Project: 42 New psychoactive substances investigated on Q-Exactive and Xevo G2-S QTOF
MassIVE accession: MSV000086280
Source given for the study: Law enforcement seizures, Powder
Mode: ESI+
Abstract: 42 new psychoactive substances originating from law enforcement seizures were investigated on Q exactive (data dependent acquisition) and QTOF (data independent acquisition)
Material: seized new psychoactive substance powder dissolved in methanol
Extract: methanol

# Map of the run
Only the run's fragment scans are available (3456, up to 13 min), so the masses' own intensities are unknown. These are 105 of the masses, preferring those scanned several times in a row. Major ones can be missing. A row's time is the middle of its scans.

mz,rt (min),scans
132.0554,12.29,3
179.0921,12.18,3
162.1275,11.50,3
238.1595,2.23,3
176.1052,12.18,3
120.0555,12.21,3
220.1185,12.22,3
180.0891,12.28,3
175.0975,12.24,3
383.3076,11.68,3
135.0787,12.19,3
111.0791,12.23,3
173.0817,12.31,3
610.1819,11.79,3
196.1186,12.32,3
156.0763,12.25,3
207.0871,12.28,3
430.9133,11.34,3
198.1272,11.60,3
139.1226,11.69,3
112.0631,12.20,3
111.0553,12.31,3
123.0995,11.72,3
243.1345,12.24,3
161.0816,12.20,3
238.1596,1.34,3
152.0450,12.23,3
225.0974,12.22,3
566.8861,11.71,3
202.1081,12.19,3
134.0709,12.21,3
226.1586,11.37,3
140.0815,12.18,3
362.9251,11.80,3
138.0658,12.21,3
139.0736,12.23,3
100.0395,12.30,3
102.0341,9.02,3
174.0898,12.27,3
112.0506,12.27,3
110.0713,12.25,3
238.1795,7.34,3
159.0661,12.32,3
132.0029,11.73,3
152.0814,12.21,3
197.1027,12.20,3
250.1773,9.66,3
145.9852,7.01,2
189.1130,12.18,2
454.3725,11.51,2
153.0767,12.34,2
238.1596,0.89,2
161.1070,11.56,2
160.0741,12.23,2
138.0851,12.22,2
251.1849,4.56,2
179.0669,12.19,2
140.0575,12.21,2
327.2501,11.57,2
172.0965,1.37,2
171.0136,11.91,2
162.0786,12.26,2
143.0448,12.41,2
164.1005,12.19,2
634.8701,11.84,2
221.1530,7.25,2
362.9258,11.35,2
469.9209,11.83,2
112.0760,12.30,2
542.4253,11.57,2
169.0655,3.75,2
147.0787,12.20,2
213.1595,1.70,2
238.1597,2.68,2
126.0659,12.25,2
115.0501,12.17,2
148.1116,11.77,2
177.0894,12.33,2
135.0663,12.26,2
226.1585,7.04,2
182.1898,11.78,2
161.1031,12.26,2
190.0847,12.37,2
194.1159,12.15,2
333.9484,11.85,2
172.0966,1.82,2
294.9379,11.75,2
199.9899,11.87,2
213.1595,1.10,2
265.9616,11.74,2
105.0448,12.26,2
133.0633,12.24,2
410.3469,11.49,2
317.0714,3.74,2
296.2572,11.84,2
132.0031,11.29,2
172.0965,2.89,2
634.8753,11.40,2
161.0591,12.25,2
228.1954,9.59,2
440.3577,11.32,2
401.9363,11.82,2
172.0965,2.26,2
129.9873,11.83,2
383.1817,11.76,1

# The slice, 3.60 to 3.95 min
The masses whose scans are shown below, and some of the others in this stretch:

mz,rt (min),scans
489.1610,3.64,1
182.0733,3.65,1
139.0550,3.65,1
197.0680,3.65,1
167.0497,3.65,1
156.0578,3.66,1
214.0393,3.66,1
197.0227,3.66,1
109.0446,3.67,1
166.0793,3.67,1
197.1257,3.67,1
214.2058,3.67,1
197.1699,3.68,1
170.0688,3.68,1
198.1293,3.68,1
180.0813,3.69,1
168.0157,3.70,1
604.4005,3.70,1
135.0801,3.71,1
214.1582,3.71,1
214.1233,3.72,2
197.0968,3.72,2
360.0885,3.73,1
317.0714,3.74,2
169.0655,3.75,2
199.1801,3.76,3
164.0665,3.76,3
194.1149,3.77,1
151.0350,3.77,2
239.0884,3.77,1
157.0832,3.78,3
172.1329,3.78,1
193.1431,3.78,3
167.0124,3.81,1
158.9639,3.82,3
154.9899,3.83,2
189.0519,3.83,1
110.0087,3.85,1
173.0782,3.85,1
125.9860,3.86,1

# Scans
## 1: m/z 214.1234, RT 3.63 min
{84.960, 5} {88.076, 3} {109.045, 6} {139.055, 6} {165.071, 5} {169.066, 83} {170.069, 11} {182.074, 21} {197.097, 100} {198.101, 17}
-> Formula C14H15NO ([M+H]+), rings plus double bonds: 8. No structure assigned.
Peak formulas, by exact mass:
139.055 C11H7+ (C3H9NO lost)
165.071 C13H9+
169.066 C12H9O+ (C2H7N lost)
197.097 C14H13O+ (NH3 lost)

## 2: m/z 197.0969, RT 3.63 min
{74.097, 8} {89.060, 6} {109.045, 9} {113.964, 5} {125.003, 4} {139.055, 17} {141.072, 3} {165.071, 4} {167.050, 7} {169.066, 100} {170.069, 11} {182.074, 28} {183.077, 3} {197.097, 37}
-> Formula candidates: C14H13O+ 0.86. If C14H13O+: assigned ions: 169.066 C12H9O+, 167.050 C12H7O+, 165.071 C13H9+, 139.055 C11H7+. Neutral losses: C2H4 to 169.066.

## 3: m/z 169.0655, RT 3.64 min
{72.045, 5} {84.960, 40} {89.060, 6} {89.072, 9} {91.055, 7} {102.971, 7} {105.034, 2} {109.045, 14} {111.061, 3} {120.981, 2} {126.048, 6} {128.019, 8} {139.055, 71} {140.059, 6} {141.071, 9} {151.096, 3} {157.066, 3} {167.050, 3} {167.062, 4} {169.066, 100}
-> Neutral losses: CO to 141.071, CH2O to 139.055, C2H4O2 to 109.045. Fragments with one fitting formula: 141.071 C11H9+, 91.055 C7H7+, 89.072 C3H9N2O+, 89.060 C4H9O2+.

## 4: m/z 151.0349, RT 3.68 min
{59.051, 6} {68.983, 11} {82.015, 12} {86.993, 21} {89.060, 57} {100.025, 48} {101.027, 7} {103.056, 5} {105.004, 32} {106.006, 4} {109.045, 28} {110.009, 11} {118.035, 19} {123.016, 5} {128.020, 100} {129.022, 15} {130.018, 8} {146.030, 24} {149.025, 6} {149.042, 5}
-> Probably not a sample metabolite as such: magnesium adduct ion, MgC5H7N2O2+.

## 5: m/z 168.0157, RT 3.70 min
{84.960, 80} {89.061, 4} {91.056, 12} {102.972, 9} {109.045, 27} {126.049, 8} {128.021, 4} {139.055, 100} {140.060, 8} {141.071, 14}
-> Unknown.

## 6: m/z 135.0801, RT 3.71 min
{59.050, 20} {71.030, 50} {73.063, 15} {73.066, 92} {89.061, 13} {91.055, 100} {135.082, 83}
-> Likely formula C9H10O ([M+H]+, ion C9H11O+).

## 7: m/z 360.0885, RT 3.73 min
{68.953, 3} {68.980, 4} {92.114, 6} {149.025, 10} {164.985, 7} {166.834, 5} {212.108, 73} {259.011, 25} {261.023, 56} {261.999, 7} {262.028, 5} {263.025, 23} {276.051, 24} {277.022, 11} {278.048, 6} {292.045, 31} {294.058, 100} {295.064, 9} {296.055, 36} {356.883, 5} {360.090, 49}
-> Formula candidates: C18H18NO5S+ 0.38.

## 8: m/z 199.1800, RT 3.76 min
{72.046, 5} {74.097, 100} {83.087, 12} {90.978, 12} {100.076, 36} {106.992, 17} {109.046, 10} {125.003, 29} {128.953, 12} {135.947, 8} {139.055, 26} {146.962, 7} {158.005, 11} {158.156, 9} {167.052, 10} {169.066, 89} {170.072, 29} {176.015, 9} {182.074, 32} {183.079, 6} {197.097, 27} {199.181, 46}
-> The ion is C11H23N2O+. A better scan would help confirm this. Much of the strong signal is not assigned to this ion.

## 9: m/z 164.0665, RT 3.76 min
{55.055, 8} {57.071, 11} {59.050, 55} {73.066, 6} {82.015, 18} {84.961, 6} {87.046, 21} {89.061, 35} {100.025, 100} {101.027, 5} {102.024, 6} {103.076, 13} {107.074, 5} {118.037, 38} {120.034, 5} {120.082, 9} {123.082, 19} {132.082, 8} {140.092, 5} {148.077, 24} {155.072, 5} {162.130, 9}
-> Probably not a sample metabolite as such: magnesium adduct ion, MgC6H10N3O+. A better scan would help confirm this.

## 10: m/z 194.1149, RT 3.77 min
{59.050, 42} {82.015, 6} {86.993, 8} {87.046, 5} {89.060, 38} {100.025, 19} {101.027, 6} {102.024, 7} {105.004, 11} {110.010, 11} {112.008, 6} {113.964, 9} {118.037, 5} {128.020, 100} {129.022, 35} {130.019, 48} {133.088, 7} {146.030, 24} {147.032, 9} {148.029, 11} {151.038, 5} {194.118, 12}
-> The ion is C9H17NNaO2+. Another ion of the same compound would help confirm this. Much of the strong signal is not assigned to this ion.

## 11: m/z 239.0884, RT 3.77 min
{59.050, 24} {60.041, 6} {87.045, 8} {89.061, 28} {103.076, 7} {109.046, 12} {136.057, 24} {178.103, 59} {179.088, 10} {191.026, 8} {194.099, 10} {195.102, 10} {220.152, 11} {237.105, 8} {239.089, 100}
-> The ion is C10H16NaO5+. Another ion of the same compound would help confirm this.

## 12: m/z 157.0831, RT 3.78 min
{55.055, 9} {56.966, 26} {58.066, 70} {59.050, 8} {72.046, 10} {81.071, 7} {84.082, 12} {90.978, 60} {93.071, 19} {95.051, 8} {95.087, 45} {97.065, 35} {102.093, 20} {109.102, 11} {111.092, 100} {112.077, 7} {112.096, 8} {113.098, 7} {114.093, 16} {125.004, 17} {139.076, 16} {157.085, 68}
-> Fragments with one fitting formula: 111.092 C6H11N2+, 59.050 C3H7O+.

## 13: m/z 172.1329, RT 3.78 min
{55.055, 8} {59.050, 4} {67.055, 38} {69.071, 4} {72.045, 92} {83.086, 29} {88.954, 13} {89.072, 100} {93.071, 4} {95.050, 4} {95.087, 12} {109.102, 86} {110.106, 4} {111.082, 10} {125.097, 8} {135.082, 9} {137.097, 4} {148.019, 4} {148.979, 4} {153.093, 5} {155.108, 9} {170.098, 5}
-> The ion is C9H18NO2+.
Peak formulas, by exact mass:
55.055 C4H7+
67.055 C5H7+
72.045 C3H6NO+
83.086 C6H11+ (C3H7NO2 lost)
93.071 C7H9+
95.087 C7H11+ (C2H7NO2 lost)
109.102 C8H13+ (CH5NO2 lost)
111.082 C7H11O+ (C2H7NO lost)
125.097 C8H13O+ (CH5NO lost)
137.097 C9H13O+ (H2O + NH3 lost)
155.108 C9H15O2+ (NH3 lost)

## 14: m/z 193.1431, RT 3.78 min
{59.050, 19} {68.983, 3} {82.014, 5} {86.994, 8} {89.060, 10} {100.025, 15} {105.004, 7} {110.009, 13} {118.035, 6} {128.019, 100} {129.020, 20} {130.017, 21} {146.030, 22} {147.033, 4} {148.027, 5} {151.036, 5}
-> Ion formula probably C12H18NO+. What was isolated is the M+1 isotope of that ion.

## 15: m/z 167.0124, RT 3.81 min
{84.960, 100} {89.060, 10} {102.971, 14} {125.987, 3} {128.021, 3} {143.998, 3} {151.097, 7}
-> Likely inorganic or metal-containing ion.

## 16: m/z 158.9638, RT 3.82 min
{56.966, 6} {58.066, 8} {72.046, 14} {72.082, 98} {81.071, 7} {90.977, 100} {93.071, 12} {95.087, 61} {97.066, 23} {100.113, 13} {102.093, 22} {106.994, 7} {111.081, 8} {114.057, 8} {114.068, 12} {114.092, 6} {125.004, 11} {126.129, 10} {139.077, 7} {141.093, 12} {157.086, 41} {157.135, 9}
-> No confident match or formula.

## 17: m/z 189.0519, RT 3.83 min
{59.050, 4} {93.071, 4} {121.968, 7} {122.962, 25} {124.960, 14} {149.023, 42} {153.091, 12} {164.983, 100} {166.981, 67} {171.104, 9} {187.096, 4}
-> Ion formula probably C6H14KO4+. Another ion of the same compound would help confirm this. Much of the strong signal is not assigned to this ion.

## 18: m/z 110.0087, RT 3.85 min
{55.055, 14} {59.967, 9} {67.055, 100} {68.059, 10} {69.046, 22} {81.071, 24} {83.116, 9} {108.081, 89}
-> Unknown.

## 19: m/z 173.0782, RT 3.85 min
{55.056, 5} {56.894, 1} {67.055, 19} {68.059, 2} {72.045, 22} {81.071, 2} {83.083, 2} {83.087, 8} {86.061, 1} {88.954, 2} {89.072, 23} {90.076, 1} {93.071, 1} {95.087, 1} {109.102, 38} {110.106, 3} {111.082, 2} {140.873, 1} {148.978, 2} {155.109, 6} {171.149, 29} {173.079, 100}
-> Ion formula probably C6H14NaO4+. The call may need more than this one scan.

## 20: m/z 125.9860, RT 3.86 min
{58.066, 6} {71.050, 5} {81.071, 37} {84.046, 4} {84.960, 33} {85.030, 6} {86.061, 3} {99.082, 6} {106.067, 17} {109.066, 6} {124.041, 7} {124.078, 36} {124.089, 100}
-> Not annotated.

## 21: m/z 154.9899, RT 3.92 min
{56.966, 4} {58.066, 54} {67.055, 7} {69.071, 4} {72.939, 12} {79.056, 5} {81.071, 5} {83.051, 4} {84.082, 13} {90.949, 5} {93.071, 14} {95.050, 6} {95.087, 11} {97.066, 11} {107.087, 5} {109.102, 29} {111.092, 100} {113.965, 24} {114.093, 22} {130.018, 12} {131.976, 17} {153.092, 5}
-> Unknown.

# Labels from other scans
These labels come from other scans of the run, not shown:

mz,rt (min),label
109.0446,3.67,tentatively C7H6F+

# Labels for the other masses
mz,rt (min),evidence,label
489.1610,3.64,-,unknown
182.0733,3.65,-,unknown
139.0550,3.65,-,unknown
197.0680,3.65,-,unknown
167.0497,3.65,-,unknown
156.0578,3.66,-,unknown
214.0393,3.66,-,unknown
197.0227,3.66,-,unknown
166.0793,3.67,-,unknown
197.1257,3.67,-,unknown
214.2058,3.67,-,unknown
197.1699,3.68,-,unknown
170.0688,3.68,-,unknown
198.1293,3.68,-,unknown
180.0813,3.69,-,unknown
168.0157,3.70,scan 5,unknown
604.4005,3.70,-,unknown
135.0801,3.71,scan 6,probably C9H10O [M+H]+
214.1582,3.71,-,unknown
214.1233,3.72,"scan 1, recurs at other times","probably C14H15NO [M+H]+ (perhaps background, or a peak's tail)"
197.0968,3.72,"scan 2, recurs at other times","unknown (perhaps background, or a peak's tail)"
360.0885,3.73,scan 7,unknown
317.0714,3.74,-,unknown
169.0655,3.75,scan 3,unknown
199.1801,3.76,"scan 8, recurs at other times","probably C11H23N2O+ (the spectrum may be mixed) (perhaps background, or a peak's tail)"
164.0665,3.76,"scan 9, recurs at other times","probably a magnesium adduct ion (perhaps background, or a peak's tail)"
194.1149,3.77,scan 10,probably C9H17NNaO2+ (the spectrum may be mixed)
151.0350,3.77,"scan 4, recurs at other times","probably a magnesium adduct ion (perhaps background, or a peak's tail)"
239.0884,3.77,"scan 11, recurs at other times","probably C10H16NaO5+ (perhaps background, or a peak's tail)"
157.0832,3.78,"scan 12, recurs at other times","unknown (perhaps background, or a peak's tail)"
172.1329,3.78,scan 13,C9H18NO2+
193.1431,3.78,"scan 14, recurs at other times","perhaps an isotope peak of C12H18NO+ (perhaps background, or a peak's tail)"
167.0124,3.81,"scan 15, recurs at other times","probably an inorganic or metal-containing ion (perhaps background, or a peak's tail)"
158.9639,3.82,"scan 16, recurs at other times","unknown (perhaps background, or a peak's tail)"
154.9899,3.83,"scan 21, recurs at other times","unknown (perhaps background, or a peak's tail)"
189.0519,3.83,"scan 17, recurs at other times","tentatively C6H14KO4+ (the spectrum may be mixed) (perhaps background, or a peak's tail)"
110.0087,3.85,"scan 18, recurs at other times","unknown (perhaps background, or a peak's tail)"
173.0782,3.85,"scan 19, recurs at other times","tentatively C6H14NaO4+ (perhaps background, or a peak's tail)"
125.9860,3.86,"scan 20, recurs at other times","unknown (perhaps background, or a peak's tail)"